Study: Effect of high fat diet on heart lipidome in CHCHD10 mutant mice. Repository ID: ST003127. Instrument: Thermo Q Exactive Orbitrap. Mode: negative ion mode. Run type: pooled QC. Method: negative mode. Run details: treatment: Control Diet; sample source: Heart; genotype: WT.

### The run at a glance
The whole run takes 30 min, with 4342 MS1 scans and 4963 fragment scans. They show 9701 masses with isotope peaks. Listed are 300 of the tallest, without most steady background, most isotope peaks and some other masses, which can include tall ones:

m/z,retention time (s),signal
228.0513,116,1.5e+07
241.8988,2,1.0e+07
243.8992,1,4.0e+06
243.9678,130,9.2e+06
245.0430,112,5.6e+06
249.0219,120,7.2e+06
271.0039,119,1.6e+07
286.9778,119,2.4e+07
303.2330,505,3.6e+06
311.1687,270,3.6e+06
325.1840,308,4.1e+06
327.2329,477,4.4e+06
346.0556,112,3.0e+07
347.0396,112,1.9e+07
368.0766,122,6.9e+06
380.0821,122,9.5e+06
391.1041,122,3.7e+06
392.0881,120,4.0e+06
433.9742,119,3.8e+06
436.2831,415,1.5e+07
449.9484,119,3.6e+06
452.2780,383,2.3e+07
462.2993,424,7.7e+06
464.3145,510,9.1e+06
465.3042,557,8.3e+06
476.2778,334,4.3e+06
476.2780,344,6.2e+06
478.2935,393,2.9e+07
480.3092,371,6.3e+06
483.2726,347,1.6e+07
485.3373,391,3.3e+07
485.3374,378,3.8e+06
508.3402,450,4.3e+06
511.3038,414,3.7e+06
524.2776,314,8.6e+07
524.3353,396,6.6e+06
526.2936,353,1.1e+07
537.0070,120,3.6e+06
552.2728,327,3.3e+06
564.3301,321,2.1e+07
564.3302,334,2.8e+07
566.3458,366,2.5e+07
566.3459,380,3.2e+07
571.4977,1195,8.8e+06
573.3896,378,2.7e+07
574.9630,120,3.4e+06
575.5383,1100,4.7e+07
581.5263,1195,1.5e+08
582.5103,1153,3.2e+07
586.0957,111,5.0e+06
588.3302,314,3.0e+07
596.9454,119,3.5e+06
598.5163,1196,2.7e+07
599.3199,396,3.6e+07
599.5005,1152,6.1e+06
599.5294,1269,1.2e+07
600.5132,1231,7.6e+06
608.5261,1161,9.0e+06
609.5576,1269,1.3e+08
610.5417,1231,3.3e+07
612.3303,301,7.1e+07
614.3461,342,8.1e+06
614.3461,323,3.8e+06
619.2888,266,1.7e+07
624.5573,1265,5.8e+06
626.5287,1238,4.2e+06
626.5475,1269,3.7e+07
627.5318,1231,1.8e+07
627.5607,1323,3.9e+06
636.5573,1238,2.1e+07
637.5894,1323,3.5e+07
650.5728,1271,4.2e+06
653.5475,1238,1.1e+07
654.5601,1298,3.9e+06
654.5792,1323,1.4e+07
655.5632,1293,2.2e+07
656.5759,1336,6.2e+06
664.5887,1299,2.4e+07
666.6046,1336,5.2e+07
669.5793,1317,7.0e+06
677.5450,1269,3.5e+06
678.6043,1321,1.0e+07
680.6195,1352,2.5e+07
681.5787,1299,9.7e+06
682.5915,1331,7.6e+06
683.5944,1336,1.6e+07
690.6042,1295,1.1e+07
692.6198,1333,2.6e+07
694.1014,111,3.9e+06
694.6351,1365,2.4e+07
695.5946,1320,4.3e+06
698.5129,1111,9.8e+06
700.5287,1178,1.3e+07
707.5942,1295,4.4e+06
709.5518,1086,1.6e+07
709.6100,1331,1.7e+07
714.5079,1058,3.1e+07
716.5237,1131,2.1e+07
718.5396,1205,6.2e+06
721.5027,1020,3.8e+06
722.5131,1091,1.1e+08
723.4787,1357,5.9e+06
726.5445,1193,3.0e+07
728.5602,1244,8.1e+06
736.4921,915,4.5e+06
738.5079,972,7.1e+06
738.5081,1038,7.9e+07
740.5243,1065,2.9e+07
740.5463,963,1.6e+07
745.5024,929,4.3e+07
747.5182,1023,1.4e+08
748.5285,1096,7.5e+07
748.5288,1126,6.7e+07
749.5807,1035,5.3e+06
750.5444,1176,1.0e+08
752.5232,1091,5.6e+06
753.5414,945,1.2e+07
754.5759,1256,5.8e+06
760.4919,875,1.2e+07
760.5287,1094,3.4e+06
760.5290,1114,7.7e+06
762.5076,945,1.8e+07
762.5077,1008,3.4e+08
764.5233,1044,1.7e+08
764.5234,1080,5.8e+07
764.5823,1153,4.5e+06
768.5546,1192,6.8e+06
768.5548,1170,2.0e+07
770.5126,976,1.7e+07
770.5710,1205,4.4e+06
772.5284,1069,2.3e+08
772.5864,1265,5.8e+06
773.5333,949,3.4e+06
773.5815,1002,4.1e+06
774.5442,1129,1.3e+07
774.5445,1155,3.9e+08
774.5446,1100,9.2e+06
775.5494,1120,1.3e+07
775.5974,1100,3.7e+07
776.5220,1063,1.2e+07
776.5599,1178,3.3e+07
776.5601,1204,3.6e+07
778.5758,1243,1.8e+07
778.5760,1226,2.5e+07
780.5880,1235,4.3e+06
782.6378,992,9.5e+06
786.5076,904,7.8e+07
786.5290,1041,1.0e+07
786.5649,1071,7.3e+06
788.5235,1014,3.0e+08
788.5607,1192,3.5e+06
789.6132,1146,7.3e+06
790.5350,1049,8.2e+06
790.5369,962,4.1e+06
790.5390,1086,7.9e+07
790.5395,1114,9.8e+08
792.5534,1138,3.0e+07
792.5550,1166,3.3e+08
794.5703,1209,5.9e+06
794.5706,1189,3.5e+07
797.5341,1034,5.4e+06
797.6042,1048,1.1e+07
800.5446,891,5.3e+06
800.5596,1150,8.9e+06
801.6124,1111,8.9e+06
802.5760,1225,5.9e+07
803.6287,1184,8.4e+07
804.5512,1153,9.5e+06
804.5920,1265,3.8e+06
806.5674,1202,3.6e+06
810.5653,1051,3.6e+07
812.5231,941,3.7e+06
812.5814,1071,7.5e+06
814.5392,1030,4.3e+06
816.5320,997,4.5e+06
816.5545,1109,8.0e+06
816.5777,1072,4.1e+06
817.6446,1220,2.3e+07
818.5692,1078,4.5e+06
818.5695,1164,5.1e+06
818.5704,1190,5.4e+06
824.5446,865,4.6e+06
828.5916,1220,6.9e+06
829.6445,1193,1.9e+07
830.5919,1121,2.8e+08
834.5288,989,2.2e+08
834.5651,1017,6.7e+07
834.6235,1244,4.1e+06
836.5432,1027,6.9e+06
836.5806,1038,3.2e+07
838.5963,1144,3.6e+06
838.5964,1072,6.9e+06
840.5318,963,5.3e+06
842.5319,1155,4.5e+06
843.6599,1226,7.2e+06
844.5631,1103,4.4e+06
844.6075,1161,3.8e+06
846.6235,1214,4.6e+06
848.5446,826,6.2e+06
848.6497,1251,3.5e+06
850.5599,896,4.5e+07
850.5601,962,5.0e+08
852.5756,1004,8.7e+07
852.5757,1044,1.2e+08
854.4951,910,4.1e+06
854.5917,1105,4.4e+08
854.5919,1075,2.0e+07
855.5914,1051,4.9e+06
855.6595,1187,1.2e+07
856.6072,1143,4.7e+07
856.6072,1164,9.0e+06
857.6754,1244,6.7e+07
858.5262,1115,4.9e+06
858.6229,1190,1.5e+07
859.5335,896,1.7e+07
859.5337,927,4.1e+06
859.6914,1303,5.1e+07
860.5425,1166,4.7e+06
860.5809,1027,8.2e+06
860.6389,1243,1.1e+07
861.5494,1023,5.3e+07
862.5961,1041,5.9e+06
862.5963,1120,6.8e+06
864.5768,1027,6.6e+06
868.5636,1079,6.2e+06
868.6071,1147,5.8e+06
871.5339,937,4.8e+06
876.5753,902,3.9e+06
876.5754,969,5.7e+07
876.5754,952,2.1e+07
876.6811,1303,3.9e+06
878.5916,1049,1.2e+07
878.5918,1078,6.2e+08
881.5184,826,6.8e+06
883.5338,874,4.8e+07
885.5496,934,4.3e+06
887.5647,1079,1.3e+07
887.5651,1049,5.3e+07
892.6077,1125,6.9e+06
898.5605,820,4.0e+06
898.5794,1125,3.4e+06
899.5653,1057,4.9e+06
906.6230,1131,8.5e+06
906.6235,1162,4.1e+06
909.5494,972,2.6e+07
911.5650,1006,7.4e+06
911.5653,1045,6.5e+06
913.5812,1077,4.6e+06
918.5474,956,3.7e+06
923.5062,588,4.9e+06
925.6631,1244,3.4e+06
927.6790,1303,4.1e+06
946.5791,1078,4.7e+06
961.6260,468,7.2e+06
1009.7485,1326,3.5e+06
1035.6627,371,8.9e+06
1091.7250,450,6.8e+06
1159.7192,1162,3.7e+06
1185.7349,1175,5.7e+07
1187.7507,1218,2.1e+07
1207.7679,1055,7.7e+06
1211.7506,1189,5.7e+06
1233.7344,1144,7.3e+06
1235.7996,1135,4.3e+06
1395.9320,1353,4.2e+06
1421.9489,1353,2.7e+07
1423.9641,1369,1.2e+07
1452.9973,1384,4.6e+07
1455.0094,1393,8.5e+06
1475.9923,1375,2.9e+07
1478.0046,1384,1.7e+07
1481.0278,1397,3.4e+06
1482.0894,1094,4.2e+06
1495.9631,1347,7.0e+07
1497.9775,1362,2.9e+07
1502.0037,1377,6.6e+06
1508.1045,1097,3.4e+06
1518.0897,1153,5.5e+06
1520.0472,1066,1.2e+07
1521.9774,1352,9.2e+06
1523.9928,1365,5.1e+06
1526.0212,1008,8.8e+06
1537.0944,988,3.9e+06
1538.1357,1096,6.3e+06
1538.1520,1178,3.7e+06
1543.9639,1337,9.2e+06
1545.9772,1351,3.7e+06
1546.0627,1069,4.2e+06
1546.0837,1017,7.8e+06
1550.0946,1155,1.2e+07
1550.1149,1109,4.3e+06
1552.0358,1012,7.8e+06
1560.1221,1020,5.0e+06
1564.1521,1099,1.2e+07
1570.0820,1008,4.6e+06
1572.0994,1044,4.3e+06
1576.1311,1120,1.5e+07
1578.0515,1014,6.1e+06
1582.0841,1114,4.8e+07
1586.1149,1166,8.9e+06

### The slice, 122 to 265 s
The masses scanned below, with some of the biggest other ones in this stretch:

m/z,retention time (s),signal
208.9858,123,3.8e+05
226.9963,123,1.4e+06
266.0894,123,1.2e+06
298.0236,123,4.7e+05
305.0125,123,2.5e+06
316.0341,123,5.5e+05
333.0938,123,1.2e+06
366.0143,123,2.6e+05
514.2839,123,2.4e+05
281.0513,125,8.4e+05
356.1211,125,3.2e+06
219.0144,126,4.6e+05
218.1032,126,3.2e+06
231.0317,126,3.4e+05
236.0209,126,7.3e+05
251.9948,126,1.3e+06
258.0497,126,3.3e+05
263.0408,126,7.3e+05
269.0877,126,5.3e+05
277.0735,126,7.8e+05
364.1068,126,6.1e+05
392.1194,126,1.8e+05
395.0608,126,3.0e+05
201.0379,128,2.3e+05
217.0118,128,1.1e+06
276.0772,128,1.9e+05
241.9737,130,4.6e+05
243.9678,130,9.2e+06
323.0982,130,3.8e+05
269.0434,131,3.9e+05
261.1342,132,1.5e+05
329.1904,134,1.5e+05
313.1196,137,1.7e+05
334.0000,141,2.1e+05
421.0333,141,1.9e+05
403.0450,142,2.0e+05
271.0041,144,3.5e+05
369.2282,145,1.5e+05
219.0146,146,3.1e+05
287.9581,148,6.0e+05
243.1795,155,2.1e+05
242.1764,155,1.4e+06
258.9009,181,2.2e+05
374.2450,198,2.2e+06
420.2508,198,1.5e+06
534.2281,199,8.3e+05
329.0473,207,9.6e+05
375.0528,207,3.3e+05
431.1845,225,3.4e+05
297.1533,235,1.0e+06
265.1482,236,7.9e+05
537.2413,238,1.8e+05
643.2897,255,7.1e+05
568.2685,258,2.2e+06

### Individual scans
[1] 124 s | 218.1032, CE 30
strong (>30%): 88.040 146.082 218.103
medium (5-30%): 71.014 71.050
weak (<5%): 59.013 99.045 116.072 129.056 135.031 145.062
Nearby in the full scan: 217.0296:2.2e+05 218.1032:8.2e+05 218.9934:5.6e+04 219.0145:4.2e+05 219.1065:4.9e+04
[M-H]- of pantothenic acid (C9H17NO5); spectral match. CC(C)(CO)C(O)C(=O)NCCC(=O)O.
Peak formulas, by exact mass:
- 59.013 = C2H3O2- acetate or sugar cross-ring ion
- 71.014 = C3H3O2-
- 71.050 = C4H7O- (piece *C(C)(C)CO)
- 88.040 = C3H6NO2-
- 99.045 = C5H7O2-
- 116.072 = C5H10NO2-
- 129.056 = C6H9O3- (piece *C(=O)C(O)C(C)(C)CO)
- 146.082 = C6H12NO3- (piece *NC(=O)C(O)C(C)(C)CO)
- 218.103 = precursor

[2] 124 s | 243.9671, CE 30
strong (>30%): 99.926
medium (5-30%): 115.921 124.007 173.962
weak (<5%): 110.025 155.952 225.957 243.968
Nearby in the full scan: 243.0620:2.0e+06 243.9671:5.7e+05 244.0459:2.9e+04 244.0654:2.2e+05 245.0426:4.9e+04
Likely inorganic or metal-containing ion.

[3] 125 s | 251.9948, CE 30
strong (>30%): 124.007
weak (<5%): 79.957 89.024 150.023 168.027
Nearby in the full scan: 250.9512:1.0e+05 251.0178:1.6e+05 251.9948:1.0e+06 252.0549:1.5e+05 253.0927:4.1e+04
Tentative formulas, best first: C5H8N3O5P2- 0.10.

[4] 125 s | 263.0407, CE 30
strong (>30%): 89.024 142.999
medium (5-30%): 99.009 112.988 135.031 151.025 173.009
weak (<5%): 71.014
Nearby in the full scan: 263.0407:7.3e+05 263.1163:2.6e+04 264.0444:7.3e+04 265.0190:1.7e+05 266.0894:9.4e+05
Composition C9H11O9-; not identified further.
Ranked candidates for C9H12O9 [M-H]-:
- CC(O)C(=O)OC(O)(CO)C1OC(=O)C(O)=C1O 0.07
- CC(O)C(=O)OC1(CO)OC(=O)C(CO)OC1=O 0.07
- other 0.86
Peak formulas, by exact mass:
- 89.024 = C3H5O3-
- 99.009 = C4H3O3-
- 112.988 = C4HO4-
- 142.999 = C5H3O5-
- 151.025 = C4H7O6-
- 173.009 = C6H5O6- loss of C3H6O3

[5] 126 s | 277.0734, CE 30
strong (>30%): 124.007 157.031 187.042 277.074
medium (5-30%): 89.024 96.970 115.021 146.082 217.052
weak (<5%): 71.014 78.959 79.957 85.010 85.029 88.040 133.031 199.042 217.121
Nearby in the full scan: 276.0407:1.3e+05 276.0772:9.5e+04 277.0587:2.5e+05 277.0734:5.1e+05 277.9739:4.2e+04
Losses from the precursor: C2H4O2 to 217.052, C6H10O5 to 115.021.

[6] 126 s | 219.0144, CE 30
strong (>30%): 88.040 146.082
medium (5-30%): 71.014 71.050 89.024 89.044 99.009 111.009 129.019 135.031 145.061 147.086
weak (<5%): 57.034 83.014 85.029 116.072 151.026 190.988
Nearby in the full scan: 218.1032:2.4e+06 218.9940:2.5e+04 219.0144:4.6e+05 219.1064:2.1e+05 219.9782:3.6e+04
Composition C7H7O8-; not identified further. This scan alone may not settle the call. Some main peaks are unassigned, so the spectrum may be mixed.

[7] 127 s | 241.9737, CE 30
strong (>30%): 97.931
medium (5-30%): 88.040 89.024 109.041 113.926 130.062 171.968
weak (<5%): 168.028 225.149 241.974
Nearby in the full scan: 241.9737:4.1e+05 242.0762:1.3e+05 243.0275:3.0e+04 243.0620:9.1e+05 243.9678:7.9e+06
Likely inorganic or metal-containing ion.

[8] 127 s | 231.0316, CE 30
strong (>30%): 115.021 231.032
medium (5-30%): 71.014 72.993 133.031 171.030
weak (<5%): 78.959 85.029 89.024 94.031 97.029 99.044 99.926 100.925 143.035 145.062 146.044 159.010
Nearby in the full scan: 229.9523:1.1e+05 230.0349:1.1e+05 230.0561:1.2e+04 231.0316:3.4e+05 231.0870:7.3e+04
No confident match or formula.

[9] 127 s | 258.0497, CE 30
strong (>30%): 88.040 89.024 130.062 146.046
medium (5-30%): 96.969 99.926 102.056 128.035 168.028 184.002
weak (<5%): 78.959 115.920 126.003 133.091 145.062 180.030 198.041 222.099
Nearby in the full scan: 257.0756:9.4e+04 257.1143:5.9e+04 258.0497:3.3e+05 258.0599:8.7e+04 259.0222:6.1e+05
Not annotated.

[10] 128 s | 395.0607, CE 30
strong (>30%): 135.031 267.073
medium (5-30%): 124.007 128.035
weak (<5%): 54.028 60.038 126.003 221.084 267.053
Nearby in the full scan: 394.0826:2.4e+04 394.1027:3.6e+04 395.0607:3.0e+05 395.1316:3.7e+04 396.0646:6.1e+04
No annotation.

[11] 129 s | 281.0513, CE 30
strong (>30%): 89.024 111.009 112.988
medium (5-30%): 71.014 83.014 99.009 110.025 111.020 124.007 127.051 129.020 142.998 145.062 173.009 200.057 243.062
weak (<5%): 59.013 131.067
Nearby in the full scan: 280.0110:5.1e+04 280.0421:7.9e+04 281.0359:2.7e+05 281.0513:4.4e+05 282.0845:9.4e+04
Ion formula probably C9H13O10-.
Ranked candidates for C9H14O10 [M-H]-:
- 2,3,5-trihydroxy-4-(2-hydroxypropanoyloxy)hexanedioic acid, CC(O)C(=O)OC(C(O)C(=O)O)C(O)C(O)C(=O)O 0.06
- O=C(O)CC(O)(CC(=O)OC(O)C(O)CO)C(=O)O 0.04
- O=C(O)C(C(=O)O)C1(O)OC(CO)C(O)C(O)C1O (in silico) 0.03
- other 0.87
Peak formulas, by exact mass:
- 59.013 = C2H3O2-
- 71.014 = C3H3O2-
- 83.014 = C4H3O2-
- 89.024 = C3H5O3-
- 99.009 = C4H3O3-
- 111.009 = C5H3O3-
- 112.988 = C4HO4-
- 129.020 = C5H5O4-
- 142.998 = C5H3O5-
- 173.009 = C6H5O6-

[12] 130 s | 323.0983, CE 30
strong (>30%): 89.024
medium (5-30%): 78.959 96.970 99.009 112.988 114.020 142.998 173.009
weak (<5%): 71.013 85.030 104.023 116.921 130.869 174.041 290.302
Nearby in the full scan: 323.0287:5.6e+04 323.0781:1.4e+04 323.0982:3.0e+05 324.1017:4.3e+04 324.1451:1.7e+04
Composition C12H19O10-; not identified further.
Peak formulas, by exact mass:
- 89.024 = C3H5O3-
- 99.009 = C4H3O3-
- 112.988 = C4HO4-
- 142.998 = C5H3O5-
- 173.009 = C6H5O6-

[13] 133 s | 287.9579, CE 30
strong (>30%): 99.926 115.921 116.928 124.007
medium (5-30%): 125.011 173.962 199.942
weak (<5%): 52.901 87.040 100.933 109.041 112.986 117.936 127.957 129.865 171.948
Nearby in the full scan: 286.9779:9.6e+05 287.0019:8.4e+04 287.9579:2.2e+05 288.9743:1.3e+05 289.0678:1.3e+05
Likely inorganic or metal-containing ion.

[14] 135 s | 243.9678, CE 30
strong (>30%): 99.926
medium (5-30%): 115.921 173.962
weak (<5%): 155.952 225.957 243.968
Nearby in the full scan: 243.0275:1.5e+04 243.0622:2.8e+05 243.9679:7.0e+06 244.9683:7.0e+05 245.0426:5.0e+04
Likely inorganic or metal-containing ion.

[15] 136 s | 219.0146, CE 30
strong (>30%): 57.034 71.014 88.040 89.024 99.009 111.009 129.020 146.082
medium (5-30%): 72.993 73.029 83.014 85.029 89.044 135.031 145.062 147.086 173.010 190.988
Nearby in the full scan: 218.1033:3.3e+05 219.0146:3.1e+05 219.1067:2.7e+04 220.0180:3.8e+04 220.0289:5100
Composition C7H7O8-; not identified further. This scan alone may not settle the call.
Peak formulas, by exact mass:
- 57.034 = C3H5O-
- 71.014 = C3H3O2-
- 72.993 = C2HO3-
- 73.029 = C3H5O2-
- 83.014 = C4H3O2-
- 85.029 = C4H5O2-
- 89.024 = C3H5O3-
- 99.009 = C4H3O3-
- 111.009 = C5H3O3-
- 129.020 = C5H5O4- loss of C2H2O4
- 135.031 = C4H7O5- loss of C3O3
- 173.010 = C6H5O6- loss of CH2O2

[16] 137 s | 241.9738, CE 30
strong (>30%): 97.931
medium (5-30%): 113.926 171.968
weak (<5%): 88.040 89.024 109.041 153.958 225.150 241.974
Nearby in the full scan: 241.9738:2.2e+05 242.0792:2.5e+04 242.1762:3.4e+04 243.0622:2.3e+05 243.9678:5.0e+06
Likely inorganic or metal-containing ion.

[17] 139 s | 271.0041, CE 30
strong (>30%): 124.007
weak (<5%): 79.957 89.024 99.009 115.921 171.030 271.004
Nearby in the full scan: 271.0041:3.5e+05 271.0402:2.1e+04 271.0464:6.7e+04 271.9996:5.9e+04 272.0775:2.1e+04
Ion formula probably C4H12N2NaO6S2-. This ion alone may not settle the call.
Peak formulas, by exact mass:
- 124.007 = C2H6NO3S-
- 271.004 = precursor

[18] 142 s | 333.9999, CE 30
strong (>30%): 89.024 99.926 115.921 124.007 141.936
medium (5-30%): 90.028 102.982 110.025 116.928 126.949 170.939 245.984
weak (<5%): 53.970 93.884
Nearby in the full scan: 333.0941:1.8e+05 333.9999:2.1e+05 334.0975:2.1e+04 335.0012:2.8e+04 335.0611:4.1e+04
Likely inorganic or metal-containing ion.

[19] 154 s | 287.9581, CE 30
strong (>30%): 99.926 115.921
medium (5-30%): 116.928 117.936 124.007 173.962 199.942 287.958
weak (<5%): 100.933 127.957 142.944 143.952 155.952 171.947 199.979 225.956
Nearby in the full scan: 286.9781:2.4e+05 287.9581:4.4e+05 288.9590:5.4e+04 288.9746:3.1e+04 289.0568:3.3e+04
Likely inorganic or metal-containing ion.

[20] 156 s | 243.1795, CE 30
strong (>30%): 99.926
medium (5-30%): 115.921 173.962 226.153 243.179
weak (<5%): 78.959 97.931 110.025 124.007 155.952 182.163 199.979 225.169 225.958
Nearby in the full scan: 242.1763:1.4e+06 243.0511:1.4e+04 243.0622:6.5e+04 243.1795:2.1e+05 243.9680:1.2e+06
Composition C13H24NO3-; not identified further. What was isolated is the M+1 isotope of that ion.

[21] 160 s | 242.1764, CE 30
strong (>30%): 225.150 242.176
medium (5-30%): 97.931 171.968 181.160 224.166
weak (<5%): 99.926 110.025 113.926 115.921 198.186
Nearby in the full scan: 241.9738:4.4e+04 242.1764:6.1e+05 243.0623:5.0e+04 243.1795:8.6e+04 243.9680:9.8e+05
Ion C13H24NO3-, likely [M-H]- of C13H25NO3; structure open.
Ranked candidates for C13H25NO3 [M-H]-:
- 13-amino-13-oxotridecanoic acid, NC(=O)CCCCCCCCCCCC(=O)O (in silico) 0.18
- other 0.82
Peak formulas, by exact mass:
- 181.160 = C12H21O- loss of CH3NO2
- 224.166 = C13H22NO2- loss of H2O
- 225.150 = C13H21O3- loss of NH3
- 242.176 = precursor

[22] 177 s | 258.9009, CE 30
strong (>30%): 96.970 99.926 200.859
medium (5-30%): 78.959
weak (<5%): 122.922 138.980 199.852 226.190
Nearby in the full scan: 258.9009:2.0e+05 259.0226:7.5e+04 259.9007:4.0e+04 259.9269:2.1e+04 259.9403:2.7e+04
Likely inorganic or metal-containing ion.

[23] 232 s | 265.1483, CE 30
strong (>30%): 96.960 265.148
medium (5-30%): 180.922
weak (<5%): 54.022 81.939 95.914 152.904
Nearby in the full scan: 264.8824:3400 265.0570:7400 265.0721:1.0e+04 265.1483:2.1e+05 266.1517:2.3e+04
Ion formula probably C12H25O4S-.
Peak formulas, by exact mass:
- 96.960 = HO4S-
- 265.148 = precursor

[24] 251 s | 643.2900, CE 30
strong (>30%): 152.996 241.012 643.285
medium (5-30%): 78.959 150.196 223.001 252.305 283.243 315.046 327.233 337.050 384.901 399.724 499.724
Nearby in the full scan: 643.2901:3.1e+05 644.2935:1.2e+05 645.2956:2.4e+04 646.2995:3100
Lipid: LPI 22:6 (C31H49O12P, [M-H]-). The chain is known only by its carbons and double bonds.
Peak formulas, by exact mass:
- 78.959 = O3P-
- 152.996 = C3H6O5P-
- 223.001 = C6H8O7P-
- 241.012 = C6H10O8P-
- 283.243 = C21H31-
- 327.233 = C22H31O2-
- 643.285 = precursor

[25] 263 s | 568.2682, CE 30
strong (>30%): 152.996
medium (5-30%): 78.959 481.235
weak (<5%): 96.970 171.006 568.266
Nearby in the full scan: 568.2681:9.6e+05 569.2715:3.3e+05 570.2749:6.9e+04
A weak lead: LPS 22:6, C28H44NO9P, [M-H]-.
Peak formulas, by exact mass:
- 78.959 = O3P-
- 152.996 = C3H6O5P-
- 171.006 = C3H8O6P-
- 481.235 = C25H38O7P- loss of C3H5NO2
- 568.266 = precursor

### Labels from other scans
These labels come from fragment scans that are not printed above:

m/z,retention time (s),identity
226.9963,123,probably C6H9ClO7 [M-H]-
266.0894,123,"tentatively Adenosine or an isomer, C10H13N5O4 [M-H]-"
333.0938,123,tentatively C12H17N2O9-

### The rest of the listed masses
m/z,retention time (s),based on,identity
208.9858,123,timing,probably [M-H-H2O]- of the molecule that gives 226.9963 (C6H9ClO7)
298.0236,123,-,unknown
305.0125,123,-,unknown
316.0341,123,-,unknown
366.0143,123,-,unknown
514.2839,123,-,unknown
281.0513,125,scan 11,tentatively C9H13O10-
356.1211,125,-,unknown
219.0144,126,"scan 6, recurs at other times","probably C7H7O8- (the spectrum may be mixed) (perhaps background, or a peak's tail)"
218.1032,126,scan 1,"putatively pantothenic acid, C9H17NO5 [M-H]-"
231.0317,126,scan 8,unknown
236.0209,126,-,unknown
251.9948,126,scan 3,unknown
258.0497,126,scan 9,unknown
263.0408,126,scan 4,C9H11O9-
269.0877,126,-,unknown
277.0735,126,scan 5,unknown
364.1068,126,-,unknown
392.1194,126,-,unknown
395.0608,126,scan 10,unknown
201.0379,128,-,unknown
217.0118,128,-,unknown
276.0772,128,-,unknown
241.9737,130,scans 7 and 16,probably an inorganic or metal-containing ion
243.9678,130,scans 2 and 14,probably an inorganic or metal-containing ion
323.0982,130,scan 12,C12H19O10-
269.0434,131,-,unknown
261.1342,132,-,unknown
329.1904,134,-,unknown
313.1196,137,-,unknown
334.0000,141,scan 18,probably an inorganic or metal-containing ion
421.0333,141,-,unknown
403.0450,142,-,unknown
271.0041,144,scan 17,tentatively C4H12N2NaO6S2-
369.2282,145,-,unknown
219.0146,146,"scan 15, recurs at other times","probably C7H7O8- (perhaps background, or a peak's tail)"
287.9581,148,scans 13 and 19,probably an inorganic or metal-containing ion
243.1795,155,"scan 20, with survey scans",probably an isotope peak of 242.1764
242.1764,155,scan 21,probably C13H25NO3 [M-H]-
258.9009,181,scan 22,probably an inorganic or metal-containing ion
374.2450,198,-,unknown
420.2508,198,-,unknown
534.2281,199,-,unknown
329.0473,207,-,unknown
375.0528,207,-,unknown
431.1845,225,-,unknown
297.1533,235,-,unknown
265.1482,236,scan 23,tentatively C12H25O4S-
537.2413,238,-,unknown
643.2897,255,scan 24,"LPI 22:6, C31H49O12P [M-H]-"
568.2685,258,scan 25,"tentatively LPS 22:6, C28H44NO9P [M-H]-"

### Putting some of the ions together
- At 123 s, 2 masses probably come from one molecule, C6H9ClO7: 226.9963 [M-H]- and 208.9858 [M-H-H2O]-.